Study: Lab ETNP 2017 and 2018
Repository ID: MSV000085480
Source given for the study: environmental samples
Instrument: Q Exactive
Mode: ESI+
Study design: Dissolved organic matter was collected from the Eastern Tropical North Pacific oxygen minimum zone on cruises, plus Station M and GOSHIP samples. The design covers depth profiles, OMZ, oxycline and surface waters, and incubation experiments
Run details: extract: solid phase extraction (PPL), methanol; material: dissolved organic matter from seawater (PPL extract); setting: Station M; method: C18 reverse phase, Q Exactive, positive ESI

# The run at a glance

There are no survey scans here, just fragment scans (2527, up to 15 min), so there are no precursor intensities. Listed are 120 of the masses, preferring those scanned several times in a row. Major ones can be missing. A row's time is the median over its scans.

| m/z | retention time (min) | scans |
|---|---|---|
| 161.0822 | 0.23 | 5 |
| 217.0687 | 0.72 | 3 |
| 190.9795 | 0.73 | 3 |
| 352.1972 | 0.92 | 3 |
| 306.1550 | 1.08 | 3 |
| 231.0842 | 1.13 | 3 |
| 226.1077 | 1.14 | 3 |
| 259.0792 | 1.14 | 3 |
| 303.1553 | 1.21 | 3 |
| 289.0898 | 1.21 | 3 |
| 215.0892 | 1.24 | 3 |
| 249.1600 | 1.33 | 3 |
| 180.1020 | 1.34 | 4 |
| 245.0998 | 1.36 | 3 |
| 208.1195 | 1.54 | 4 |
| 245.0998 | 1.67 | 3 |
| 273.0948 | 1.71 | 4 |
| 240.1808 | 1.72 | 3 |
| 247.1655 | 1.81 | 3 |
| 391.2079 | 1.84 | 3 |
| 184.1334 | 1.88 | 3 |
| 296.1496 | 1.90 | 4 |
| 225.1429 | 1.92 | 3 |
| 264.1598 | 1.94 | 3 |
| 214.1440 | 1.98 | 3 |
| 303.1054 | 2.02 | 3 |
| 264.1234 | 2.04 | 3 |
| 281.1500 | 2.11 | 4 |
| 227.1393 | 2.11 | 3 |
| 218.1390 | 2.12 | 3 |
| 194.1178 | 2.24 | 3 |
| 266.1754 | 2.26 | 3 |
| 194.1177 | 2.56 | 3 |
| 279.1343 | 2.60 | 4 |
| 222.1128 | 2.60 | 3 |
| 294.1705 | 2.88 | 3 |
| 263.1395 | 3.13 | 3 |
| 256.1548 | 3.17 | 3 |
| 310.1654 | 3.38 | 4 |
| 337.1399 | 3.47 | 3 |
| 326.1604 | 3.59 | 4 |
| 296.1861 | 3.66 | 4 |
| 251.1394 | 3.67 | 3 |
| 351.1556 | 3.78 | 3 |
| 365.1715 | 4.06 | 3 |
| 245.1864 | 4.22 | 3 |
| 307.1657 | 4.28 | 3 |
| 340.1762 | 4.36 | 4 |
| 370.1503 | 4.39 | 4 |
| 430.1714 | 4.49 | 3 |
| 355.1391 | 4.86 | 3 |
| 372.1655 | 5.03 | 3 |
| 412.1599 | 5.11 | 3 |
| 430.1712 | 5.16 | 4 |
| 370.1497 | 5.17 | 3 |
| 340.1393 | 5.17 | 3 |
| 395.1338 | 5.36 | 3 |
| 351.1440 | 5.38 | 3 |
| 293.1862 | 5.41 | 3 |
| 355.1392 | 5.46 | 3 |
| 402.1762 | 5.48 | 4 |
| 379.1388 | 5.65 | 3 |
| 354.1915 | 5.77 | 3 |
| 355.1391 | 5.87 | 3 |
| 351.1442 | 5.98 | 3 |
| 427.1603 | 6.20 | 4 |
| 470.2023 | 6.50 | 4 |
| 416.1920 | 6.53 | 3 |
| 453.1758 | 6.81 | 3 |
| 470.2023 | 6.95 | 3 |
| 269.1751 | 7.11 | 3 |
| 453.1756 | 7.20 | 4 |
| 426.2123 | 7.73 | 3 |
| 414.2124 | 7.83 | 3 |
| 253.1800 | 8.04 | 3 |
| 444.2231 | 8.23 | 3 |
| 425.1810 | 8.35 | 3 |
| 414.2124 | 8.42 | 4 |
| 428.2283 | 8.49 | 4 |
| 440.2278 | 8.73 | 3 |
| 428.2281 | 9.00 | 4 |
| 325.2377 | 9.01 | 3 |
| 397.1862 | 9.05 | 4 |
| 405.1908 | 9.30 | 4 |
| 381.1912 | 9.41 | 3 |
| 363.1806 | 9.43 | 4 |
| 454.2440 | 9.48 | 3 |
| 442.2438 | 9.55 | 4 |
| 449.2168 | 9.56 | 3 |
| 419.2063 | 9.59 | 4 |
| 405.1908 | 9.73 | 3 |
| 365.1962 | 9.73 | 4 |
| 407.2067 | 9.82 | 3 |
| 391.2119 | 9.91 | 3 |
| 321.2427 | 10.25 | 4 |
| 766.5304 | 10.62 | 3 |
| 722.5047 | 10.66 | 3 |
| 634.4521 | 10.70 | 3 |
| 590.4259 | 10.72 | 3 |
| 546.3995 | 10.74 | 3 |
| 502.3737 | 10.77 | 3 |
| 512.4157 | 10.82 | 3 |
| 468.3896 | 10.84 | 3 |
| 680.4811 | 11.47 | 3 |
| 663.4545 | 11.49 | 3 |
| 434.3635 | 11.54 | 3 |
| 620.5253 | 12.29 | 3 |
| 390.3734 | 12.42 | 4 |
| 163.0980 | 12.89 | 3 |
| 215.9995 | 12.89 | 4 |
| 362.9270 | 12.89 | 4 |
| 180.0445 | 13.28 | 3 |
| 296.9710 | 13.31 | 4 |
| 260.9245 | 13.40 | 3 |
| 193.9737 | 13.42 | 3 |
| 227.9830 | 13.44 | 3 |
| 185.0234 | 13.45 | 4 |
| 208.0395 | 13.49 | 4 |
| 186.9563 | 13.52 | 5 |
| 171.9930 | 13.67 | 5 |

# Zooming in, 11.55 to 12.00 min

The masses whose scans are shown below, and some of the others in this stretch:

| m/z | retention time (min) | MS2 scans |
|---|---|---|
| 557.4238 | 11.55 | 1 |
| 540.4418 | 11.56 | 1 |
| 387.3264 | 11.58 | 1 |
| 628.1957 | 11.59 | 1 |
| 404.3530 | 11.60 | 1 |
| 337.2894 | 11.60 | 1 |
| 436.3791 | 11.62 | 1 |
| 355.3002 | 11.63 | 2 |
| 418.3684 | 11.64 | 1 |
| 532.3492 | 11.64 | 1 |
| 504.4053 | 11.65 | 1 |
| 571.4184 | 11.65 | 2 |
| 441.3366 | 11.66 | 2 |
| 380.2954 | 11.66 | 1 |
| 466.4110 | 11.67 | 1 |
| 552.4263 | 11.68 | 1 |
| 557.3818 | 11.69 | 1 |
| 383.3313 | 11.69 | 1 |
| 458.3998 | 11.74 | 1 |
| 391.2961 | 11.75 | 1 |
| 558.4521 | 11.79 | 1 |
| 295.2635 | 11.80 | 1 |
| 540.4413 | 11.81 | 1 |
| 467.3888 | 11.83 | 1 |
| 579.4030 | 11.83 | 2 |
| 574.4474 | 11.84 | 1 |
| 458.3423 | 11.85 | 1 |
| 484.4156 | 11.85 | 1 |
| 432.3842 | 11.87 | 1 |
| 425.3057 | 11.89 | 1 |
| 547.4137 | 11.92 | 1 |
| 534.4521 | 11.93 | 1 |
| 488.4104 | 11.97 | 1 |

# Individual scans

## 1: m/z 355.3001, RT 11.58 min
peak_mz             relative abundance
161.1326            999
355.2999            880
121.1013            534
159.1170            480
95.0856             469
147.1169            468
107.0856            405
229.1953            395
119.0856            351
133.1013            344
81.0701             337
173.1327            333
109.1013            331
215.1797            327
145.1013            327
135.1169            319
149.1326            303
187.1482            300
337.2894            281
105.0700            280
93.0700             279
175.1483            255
The ion is C25H39O+.
Annotated peaks:
355.2999 C25H39O+ (precursor)
337.2894 C25H37+ (H2O lost)
229.1953 C17H25+
215.1797 C16H23+
187.1482 C14H19+
175.1483 C13H19+
173.1327 C13H17+
161.1326 C12H17+
159.1170 C12H15+
149.1326 C11H17+
147.1169 C11H15+
145.1013 C11H13+
135.1169 C10H15+
133.1013 C10H13+
121.1013 C9H13+
119.0856 C9H11+
109.1013 C8H13+
107.0856 C8H11+
105.0700 C8H9+
95.0856 C7H11+
93.0700 C7H9+
81.0701 C6H9+

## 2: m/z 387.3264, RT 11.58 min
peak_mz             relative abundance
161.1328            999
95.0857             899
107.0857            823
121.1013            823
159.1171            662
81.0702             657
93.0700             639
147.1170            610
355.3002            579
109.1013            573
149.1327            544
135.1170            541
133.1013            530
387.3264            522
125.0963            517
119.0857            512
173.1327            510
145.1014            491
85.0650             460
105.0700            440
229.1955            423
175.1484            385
The ion is C26H43O2+.
Annotated peaks:
387.3264 C26H43O2+ (precursor)
355.3002 C25H39O+ (CH4O lost)
229.1955 C17H25+
175.1484 C13H19+
173.1327 C13H17+
161.1328 C12H17+
159.1171 C12H15+
149.1327 C11H17+
147.1170 C11H15+
145.1014 C11H13+
135.1170 C10H15+
133.1013 C10H13+
125.0963 C8H13O+
121.1013 C9H13+
119.0857 C9H11+
109.1013 C8H13+
107.0857 C8H11+
105.0700 C8H9+
95.0857 C7H11+
93.0700 C7H9+
85.0650 C5H9O+
81.0702 C6H9+

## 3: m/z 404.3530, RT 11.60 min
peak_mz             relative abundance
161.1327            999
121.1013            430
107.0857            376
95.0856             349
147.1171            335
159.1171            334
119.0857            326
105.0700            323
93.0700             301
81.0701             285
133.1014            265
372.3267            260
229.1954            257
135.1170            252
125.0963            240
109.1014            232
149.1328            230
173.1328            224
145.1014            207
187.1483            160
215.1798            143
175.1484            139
The ion is C26H46NO2+.
Annotated peaks:
372.3267 C25H42NO+ (CH4O lost)
229.1954 C17H25+
215.1798 C16H23+
187.1483 C14H19+
175.1484 C13H19+
173.1328 C13H17+
161.1327 C12H17+
159.1171 C12H15+
149.1328 C11H17+
147.1171 C11H15+
145.1014 C11H13+
135.1170 C10H15+
133.1014 C10H13+
125.0963 C8H13O+
121.1013 C9H13+
119.0857 C9H11+
109.1014 C8H13+
107.0857 C8H11+
105.0700 C8H9+
95.0856 C7H11+
93.0700 C7H9+
81.0701 C6H9+

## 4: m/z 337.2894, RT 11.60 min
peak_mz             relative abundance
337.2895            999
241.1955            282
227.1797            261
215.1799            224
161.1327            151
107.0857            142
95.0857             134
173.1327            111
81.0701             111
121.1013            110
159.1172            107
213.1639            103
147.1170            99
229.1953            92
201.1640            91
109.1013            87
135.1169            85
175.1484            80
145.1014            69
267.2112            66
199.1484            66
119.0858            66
Ion formula probably C25H37+.
Annotated peaks:
337.2895 C25H37+ (precursor)
267.2112 C20H27+ (C5H10 lost)
241.1955 C18H25+ (C7H12 lost)
229.1953 C17H25+
227.1797 C17H23+
215.1799 C16H23+
213.1639 C16H21+
201.1640 C15H21+
199.1484 C15H19+
175.1484 C13H19+
173.1327 C13H17+
161.1327 C12H17+
159.1172 C12H15+
147.1170 C11H15+
145.1014 C11H13+
135.1169 C10H15+
121.1013 C9H13+
119.0858 C9H11+
109.1013 C8H13+
107.0857 C8H11+
95.0857 C7H11+
81.0701 C6H9+

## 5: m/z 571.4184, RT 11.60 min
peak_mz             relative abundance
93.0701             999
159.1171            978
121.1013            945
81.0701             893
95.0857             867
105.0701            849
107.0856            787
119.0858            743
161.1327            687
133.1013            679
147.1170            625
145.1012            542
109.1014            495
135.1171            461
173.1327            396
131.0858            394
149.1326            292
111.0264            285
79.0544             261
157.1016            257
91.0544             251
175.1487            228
Formula candidates: C36H59O3S+, score 0.86. The first would be C36H58O3S as [M+H]+. Under C36H59O3S+: fragments: 175.1487 C13H19+, 173.1327 C13H17+, 161.1327 C12H17+, 159.1171 C12H15+, 157.1016 C12H13+, 149.1326 C11H17+, 147.1170 C11H15+, 145.1012 C11H13+, 135.1171 C10H15+, 133.1013 C10H13+, 131.0858 C10H11+, 121.1013 C9H13+, 119.0858 C9H11+, 111.0264 C6H7S+, 109.1014 C8H13+, 107.0856 C8H11+, 105.0701 C8H9+, 95.0857 C7H11+, 93.0701 C7H9+, 91.0544 C7H7+, 81.0701 C6H9+, 79.0544 C6H7+.

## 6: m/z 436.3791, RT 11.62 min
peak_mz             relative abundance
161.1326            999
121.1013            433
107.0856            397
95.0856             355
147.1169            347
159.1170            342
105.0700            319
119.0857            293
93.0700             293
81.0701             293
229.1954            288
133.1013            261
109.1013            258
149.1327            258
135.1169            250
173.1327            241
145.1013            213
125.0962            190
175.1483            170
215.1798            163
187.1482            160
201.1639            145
The ion is C27H50NO3+.
Annotated peaks:
229.1954 C17H25+
215.1798 C16H23+
201.1639 C15H21+
187.1482 C14H19+
175.1483 C13H19+
173.1327 C13H17+
161.1326 C12H17+
159.1170 C12H15+
149.1327 C11H17+
147.1169 C11H15+
145.1013 C11H13+
135.1169 C10H15+
133.1013 C10H13+
125.0962 C8H13O+
121.1013 C9H13+
119.0857 C9H11+
109.1013 C8H13+
107.0856 C8H11+
105.0700 C8H9+
95.0856 C7H11+
93.0700 C7H9+
81.0701 C6H9+

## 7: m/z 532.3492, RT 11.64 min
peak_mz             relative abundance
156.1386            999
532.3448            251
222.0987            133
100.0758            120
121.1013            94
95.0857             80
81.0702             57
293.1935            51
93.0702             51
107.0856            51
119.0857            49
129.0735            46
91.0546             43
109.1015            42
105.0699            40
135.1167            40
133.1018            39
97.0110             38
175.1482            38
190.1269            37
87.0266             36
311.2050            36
Low-mass fragments fit 156.1386 C9H18NO+, 121.1013 C9H13+, 107.0856 C8H11+, 100.0758 C5H10NO+, 95.0857 C7H11+, 93.0702 C7H9+, 81.0702 C6H9+. Formula candidates: C28H54NO4S2+, score 0.25.

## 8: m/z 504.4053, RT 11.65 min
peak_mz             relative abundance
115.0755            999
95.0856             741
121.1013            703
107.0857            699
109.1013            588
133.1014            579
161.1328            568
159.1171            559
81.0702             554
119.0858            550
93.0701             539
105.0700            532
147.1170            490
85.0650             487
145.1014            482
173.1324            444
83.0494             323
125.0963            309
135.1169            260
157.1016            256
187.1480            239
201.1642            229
The ion is C31H54NO4+.
Annotated peaks:
201.1642 C15H21+
187.1480 C14H19+
173.1324 C13H17+
161.1328 C12H17+
159.1171 C12H15+
157.1016 C12H13+
147.1170 C11H15+
145.1014 C11H13+
135.1169 C10H15+
133.1014 C10H13+
125.0963 C8H13O+
121.1013 C9H13+
119.0858 C9H11+
115.0755 C6H11O2+
109.1013 C8H13+
107.0857 C8H11+
105.0700 C8H9+
95.0856 C7H11+
93.0701 C7H9+
85.0650 C5H9O+
83.0494 C5H7O+
81.0702 C6H9+

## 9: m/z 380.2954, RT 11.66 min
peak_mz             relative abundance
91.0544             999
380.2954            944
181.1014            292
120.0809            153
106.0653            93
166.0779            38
The ion is C26H38NO+.
Annotated peaks:
380.2954 C26H38NO+ (precursor)
181.1014 C14H13+
120.0809 C8H10N+
106.0653 C7H8N+
91.0544 C7H7+

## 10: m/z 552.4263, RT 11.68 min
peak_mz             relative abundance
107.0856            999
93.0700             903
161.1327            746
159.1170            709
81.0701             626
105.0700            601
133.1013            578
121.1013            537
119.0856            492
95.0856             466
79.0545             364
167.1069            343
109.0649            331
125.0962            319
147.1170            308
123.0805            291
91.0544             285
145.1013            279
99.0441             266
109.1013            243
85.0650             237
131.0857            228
Ion formula probably C32H58NO6+.
Annotated peaks:
167.1069 C10H15O2+
161.1327 C12H17+
159.1170 C12H15+
147.1170 C11H15+
145.1013 C11H13+
133.1013 C10H13+
131.0857 C10H11+
125.0962 C8H13O+
123.0805 C8H11O+
121.1013 C9H13+
119.0856 C9H11+
109.1013 C8H13+
109.0649 C7H9O+
107.0856 C8H11+
105.0700 C8H9+
99.0441 C5H7O2+
95.0856 C7H11+
93.0700 C7H9+
91.0544 C7H7+
85.0650 C5H9O+
81.0701 C6H9+
79.0545 C6H7+

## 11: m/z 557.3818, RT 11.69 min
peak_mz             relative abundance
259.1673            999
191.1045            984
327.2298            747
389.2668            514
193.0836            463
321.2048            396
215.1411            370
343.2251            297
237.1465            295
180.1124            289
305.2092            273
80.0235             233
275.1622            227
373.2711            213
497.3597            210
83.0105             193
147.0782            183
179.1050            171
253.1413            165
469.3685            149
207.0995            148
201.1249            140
Ion formula probably C32H54NaO6+.
Annotated peaks:
497.3597 C30H50NaO4+ (C2H4O2 lost)
469.3685 C31H49O3+
389.2668 C22H38NaO4+
373.2711 C22H38NaO3+
343.2251 C20H32NaO3+
327.2298 C20H32NaO2+
321.2048 C17H30NaO4+
305.2092 C17H30NaO3+
275.1622 C15H24NaO3+
259.1673 C15H24NaO2+
253.1413 C12H22NaO4+
237.1465 C12H22NaO3+
215.1411 C13H20NaO+
207.0995 C10H16NaO3+
201.1249 C12H18NaO+
193.0836 C9H14NaO3+
191.1045 C10H16NaO2+
179.1050 C9H16NaO2+
147.0782 C8H12NaO+
83.0105 C2H4NaO2+

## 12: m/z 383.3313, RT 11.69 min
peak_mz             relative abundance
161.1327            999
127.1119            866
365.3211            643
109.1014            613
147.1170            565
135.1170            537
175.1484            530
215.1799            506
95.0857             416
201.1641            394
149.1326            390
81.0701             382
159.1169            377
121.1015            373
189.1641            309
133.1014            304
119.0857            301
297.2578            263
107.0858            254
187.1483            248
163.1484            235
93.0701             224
The ion is C27H43O+. Class: Steroids and steroid derivatives.
Candidates for C27H44O2 [M+H-H2O]+, with the chance of each:
24-oxocholesterol (LMST01010133), CC(C)C(=O)CCC(C)C1CCC2C3CC=C4CC(O)CCC4(C)C3CCC12C (0.13)
other (0.87)
Annotated peaks:
365.3211 C27H41+ (H2O lost)
297.2578 C22H33+ (C5H10O lost)
215.1799 C16H23+
201.1641 C15H21+
189.1641 C14H21+
187.1483 C14H19+
175.1484 C13H19+
163.1484 C12H19+
161.1327 C12H17+
159.1169 C12H15+
149.1326 C11H17+
147.1170 C11H15+
135.1170 C10H15+
133.1014 C10H13+
127.1119 C8H15O+
121.1015 C9H13+
119.0857 C9H11+
109.1014 C8H13+
107.0858 C8H11+
95.0857 C7H11+
93.0701 C7H9+
81.0701 C6H9+

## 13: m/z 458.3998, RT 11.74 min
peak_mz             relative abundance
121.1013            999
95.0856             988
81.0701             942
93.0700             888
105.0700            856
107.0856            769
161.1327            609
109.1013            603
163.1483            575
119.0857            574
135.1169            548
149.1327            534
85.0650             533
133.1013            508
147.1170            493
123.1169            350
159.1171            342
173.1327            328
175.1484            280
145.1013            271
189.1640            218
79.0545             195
Likely formula C30H48O2 ([M+NH4]+, ion C30H52NO2+). Class: Prenol lipids.
Annotated peaks:
189.1640 C14H21+
175.1484 C13H19+
173.1327 C13H17+
163.1483 C12H19+
161.1327 C12H17+
159.1171 C12H15+
149.1327 C11H17+
147.1170 C11H15+
145.1013 C11H13+
135.1169 C10H15+
133.1013 C10H13+
123.1169 C9H15+
121.1013 C9H13+
119.0857 C9H11+
109.1013 C8H13+
107.0856 C8H11+
105.0700 C8H9+
95.0856 C7H11+
93.0700 C7H9+
85.0650 C5H9O+
81.0701 C6H9+
79.0545 C6H7+

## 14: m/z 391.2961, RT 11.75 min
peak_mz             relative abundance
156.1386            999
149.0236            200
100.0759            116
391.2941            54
Ion formula probably C23H39N2O3+.
Candidates for C23H38N2O3 [M+H]+, with the chance of each:
COc1cc(CN2CCCC2(C)C)ccc1OCC(O)CN1CCCCCC1 (0.09)
COc1cc(CNC2CCCCC2)ccc1OCC(O)CN1CCCCCC1 (0.04)
other (0.87)
Annotated peaks:
391.2941 C23H39N2O3+ (precursor)
156.1386 C9H18NO+
149.0236 C8H5O3+
100.0759 C5H10NO+

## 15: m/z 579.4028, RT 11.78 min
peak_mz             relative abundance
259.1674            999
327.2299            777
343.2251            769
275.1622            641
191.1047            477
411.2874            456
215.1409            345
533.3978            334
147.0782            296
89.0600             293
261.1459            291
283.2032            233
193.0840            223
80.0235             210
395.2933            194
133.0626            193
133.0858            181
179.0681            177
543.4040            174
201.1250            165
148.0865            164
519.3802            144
Ion formula probably C35H56NaO5+. Another ion of the same compound would help confirm this.
Annotated peaks:
533.3978 C34H54NaO3+ (CH2O2 lost)
519.3802 C33H52NaO3+ (C2H4O2 lost)
411.2874 C25H40NaO3+
395.2933 C25H40NaO2+
343.2251 C20H32NaO3+
327.2299 C20H32NaO2+
283.2032 C18H28NaO+
275.1622 C15H24NaO3+
261.1459 C14H22NaO3+
259.1674 C15H24NaO2+
215.1409 C13H20NaO+
201.1250 C12H18NaO+
193.0840 C9H14NaO3+
191.1047 C10H16NaO2+
179.0681 C8H12NaO3+
147.0782 C8H12NaO+
133.0626 C7H10NaO+

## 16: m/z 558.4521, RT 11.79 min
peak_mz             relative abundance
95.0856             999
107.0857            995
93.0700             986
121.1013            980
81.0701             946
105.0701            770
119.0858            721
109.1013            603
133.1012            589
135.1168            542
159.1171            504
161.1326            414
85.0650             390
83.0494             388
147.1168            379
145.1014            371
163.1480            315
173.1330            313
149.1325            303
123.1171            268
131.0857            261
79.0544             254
Likely formula C35H56O4 ([M+NH4]+, ion C35H60NO4+).
Annotated peaks:
173.1330 C13H17+
163.1480 C12H19+
161.1326 C12H17+
159.1171 C12H15+
149.1325 C11H17+
147.1168 C11H15+
145.1014 C11H13+
135.1168 C10H15+
133.1012 C10H13+
131.0857 C10H11+
123.1171 C9H15+
121.1013 C9H13+
119.0858 C9H11+
109.1013 C8H13+
107.0857 C8H11+
105.0701 C8H9+
95.0856 C7H11+
93.0700 C7H9+
85.0650 C5H9O+
83.0494 C5H7O+
81.0701 C6H9+
79.0544 C6H7+

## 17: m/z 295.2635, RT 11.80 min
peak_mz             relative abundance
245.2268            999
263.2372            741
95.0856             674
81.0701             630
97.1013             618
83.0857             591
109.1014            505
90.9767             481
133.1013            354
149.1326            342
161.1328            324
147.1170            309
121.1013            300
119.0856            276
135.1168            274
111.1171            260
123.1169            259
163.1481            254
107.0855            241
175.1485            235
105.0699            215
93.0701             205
Tentatively the lipid FA 18:1;O methyl ester (C19H36O3, [M+H-H2O]+).
Annotated peaks:
263.2372 C18H31O+ (CH4O lost)
245.2268 C18H29+
163.1481 C12H19+
161.1328 C12H17+
149.1326 C11H17+
147.1170 C11H15+
135.1168 C10H15+
133.1013 C10H13+
123.1169 C9H15+
121.1013 C9H13+
119.0856 C9H11+
111.1171 C8H15+
109.1014 C8H13+
107.0855 C8H11+
105.0699 C8H9+
97.1013 C7H13+
95.0856 C7H11+
93.0701 C7H9+
83.0857 C6H11+
81.0701 C6H9+

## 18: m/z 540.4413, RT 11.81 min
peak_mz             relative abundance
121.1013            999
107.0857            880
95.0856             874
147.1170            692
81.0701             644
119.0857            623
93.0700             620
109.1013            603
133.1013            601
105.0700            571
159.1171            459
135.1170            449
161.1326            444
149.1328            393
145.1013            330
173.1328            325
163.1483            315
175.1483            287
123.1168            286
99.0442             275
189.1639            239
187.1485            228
The ion is C35H58NO3+. Another ion of the same compound would help confirm this.
Annotated peaks:
189.1639 C14H21+
187.1485 C14H19+
175.1483 C13H19+
173.1328 C13H17+
163.1483 C12H19+
161.1326 C12H17+
159.1171 C12H15+
149.1328 C11H17+
147.1170 C11H15+
145.1013 C11H13+
135.1170 C10H15+
133.1013 C10H13+
123.1168 C9H15+
121.1013 C9H13+
119.0857 C9H11+
109.1013 C8H13+
107.0857 C8H11+
105.0700 C8H9+
99.0442 C5H7O2+
95.0856 C7H11+
93.0700 C7H9+
81.0701 C6H9+

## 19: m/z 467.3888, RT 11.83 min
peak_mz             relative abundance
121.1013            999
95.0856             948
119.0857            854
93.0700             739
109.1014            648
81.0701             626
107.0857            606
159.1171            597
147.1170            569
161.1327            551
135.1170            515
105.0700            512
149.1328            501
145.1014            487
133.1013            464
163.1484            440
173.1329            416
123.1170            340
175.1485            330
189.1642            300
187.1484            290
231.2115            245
The ion is C32H51O2+. Class: Prenol lipids.
Annotated peaks:
231.2115 C17H27+
189.1642 C14H21+
187.1484 C14H19+
175.1485 C13H19+
173.1329 C13H17+
163.1484 C12H19+
161.1327 C12H17+
159.1171 C12H15+
149.1328 C11H17+
147.1170 C11H15+
145.1014 C11H13+
135.1170 C10H15+
133.1013 C10H13+
123.1170 C9H15+
121.1013 C9H13+
119.0857 C9H11+
109.1014 C8H13+
107.0857 C8H11+
105.0700 C8H9+
95.0856 C7H11+
93.0700 C7H9+
81.0701 C6H9+

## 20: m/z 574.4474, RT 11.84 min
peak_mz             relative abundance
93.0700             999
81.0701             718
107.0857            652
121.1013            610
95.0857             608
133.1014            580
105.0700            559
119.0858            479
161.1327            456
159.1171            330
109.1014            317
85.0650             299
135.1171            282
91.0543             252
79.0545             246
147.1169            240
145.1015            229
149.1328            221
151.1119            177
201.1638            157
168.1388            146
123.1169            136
Ion formula probably C35H60NO5+.
Annotated peaks:
201.1638 C15H21+
168.1388 C10H18NO+
161.1327 C12H17+
159.1171 C12H15+
151.1119 C10H15O+
149.1328 C11H17+
147.1169 C11H15+
145.1015 C11H13+
135.1171 C10H15+
133.1014 C10H13+
123.1169 C9H15+
121.1013 C9H13+
119.0858 C9H11+
109.1014 C8H13+
107.0857 C8H11+
105.0700 C8H9+
95.0857 C7H11+
93.0700 C7H9+
91.0543 C7H7+
85.0650 C5H9O+
81.0701 C6H9+
79.0545 C6H7+

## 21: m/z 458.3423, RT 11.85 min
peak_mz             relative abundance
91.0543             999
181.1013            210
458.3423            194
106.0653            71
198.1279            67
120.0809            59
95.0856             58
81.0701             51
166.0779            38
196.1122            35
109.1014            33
Ion formula probably C32H44NO+.
Annotated peaks:
458.3423 C32H44NO+ (precursor)
198.1279 C14H16N+
181.1013 C14H13+
120.0809 C8H10N+
106.0653 C7H8N+
95.0856 C7H11+
91.0543 C7H7+
81.0701 C6H9+

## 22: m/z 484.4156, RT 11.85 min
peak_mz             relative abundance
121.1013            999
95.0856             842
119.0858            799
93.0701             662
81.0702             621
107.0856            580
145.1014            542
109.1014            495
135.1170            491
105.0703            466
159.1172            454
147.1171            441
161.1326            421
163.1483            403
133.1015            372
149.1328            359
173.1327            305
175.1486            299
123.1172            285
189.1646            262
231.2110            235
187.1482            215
The ion is C32H54NO2+.
Annotated peaks:
231.2110 C17H27+
189.1646 C14H21+
187.1482 C14H19+
175.1486 C13H19+
173.1327 C13H17+
163.1483 C12H19+
161.1326 C12H17+
159.1172 C12H15+
149.1328 C11H17+
147.1171 C11H15+
145.1014 C11H13+
135.1170 C10H15+
133.1015 C10H13+
123.1172 C9H15+
121.1013 C9H13+
119.0858 C9H11+
109.1014 C8H13+
107.0856 C8H11+
105.0703 C8H9+
95.0856 C7H11+
93.0701 C7H9+
81.0702 C6H9+

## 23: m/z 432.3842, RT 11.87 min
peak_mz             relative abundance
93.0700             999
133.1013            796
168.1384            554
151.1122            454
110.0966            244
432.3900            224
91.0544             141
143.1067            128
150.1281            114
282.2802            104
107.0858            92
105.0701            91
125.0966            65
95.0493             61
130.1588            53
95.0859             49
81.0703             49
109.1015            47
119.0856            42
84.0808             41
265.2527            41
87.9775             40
Likely formula C28H49NO2 ([M+H]+, ion C28H50NO2+).
Annotated peaks:
282.2802 C18H36NO+
265.2527 C18H33O+
168.1384 C10H18NO+
151.1122 C10H15O+
150.1281 C10H16N+
143.1067 C8H15O2+
133.1013 C10H13+
130.1588 C8H20N+
125.0966 C8H13O+
119.0856 C9H11+
110.0966 C7H12N+
109.1015 C8H13+
107.0858 C8H11+
105.0701 C8H9+
95.0859 C7H11+
95.0493 C6H7O+
93.0700 C7H9+
91.0544 C7H7+
84.0808 C5H10N+
81.0703 C6H9+

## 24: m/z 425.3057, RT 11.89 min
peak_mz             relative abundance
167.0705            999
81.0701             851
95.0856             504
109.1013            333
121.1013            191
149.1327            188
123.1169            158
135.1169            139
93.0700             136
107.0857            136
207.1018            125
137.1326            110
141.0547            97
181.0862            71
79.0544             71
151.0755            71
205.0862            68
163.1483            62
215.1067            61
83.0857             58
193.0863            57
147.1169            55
The ion is C28H41O3+. Class: Prenol lipids.
Candidates for C28H40O3 [M+H]+, with the chance of each:
COC1=CC(=O)C(C)=C(CC=C(C)CCC=C(C)CCC=C(C)CCC=C(C)C)C1=O (0.26)
other (0.74)
Annotated peaks:
215.1067 C14H15O2+
207.1018 C12H15O3+
205.0862 C12H13O3+
193.0863 C11H13O3+
181.0862 C10H13O3+
167.0705 C9H11O3+
163.1483 C12H19+
151.0755 C9H11O2+
149.1327 C11H17+
147.1169 C11H15+
141.0547 C7H9O3+
137.1326 C10H17+
135.1169 C10H15+
123.1169 C9H15+
121.1013 C9H13+
109.1013 C8H13+
107.0857 C8H11+
95.0856 C7H11+
93.0700 C7H9+
83.0857 C6H11+
81.0701 C6H9+
79.0544 C6H7+

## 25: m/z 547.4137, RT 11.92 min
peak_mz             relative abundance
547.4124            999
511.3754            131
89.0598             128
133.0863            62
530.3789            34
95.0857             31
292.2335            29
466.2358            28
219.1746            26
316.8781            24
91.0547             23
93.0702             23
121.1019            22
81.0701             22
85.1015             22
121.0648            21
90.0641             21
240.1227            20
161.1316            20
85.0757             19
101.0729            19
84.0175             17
Low-mass fragments fit 133.0863 C6H13O3+, 121.0648 C8H9O+, 95.0857 C7H11+, 93.0702 C7H9+, 91.0547 C7H7+, 89.0598 C4H9O2+, 85.1015 C6H13+, 85.0757 C4H9N2+, 81.0701 C6H9+.

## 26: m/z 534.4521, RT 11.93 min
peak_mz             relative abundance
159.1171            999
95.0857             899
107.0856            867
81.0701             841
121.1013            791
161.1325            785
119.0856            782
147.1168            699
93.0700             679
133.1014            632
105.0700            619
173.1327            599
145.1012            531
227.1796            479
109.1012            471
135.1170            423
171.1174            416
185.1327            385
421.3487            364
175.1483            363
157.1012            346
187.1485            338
Ion formula probably C33H60NO4+.
Annotated peaks:
227.1796 C17H23+
187.1485 C14H19+
185.1327 C14H17+
175.1483 C13H19+
173.1327 C13H17+
171.1174 C13H15+
161.1325 C12H17+
159.1171 C12H15+
157.1012 C12H13+
147.1168 C11H15+
145.1012 C11H13+
135.1170 C10H15+
133.1014 C10H13+
121.1013 C9H13+
119.0856 C9H11+
109.1012 C8H13+
107.0856 C8H11+
105.0700 C8H9+
95.0857 C7H11+
93.0700 C7H9+
81.0701 C6H9+

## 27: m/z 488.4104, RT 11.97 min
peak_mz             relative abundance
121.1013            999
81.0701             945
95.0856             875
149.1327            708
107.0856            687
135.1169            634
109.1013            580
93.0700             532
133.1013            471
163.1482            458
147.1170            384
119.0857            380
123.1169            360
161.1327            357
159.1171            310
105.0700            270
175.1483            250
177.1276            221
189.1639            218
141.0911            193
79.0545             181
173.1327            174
Likely formula C31H50O3 ([M+NH4]+, ion C31H54NO3+). Class: Prenol lipids.
Annotated peaks:
189.1639 C14H21+
177.1276 C12H17O+
175.1483 C13H19+
173.1327 C13H17+
163.1482 C12H19+
161.1327 C12H17+
159.1171 C12H15+
149.1327 C11H17+
147.1170 C11H15+
141.0911 C8H13O2+
135.1169 C10H15+
133.1013 C10H13+
123.1169 C9H15+
121.1013 C9H13+
119.0857 C9H11+
109.1013 C8H13+
107.0856 C8H11+
105.0700 C8H9+
95.0856 C7H11+
93.0700 C7H9+
81.0701 C6H9+
79.0545 C6H7+

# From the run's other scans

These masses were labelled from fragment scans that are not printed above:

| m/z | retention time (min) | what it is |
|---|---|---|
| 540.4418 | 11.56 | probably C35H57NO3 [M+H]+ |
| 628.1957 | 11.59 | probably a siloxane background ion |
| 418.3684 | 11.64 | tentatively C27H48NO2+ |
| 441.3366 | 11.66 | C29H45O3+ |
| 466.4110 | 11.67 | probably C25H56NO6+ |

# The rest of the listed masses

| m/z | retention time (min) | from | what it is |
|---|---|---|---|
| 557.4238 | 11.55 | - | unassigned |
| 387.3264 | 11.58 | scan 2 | C26H43O2+ |
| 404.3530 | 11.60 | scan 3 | C26H46NO2+ |
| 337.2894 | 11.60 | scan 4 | tentatively C25H37+ |
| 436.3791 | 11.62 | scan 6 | C27H50NO3+ |
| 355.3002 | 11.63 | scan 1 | C25H39O+ |
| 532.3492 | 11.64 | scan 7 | unassigned |
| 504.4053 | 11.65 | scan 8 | C31H54NO4+ |
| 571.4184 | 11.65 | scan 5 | unassigned |
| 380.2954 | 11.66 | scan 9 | C26H38NO+ |
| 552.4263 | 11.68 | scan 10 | tentatively C32H58NO6+ |
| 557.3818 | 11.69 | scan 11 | tentatively C32H54NaO6+ |
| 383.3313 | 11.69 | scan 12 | C27H43O+ |
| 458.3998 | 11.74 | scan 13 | probably C30H48O2 [M+NH4]+ |
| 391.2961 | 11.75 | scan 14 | tentatively C23H39N2O3+ |
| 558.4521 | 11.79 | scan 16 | probably C35H56O4 [M+NH4]+ |
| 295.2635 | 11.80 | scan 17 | tentatively FA 18:1;O methyl ester, C19H36O3 [M+H-H2O]+ |
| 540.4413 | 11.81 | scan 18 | probably C35H58NO3+ |
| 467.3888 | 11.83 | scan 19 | C32H51O2+ |
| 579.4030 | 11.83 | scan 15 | tentatively C35H56NaO5+ |
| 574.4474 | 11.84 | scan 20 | tentatively C35H60NO5+ |
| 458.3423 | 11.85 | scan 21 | tentatively C32H44NO+ |
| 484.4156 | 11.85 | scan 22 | C32H54NO2+ |
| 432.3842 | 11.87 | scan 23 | probably C28H49NO2 [M+H]+ |
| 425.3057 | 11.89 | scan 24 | C28H41O3+ |
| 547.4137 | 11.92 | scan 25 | unassigned |
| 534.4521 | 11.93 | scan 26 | tentatively C33H60NO4+ |
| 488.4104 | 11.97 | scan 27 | probably C31H50O3 [M+NH4]+ |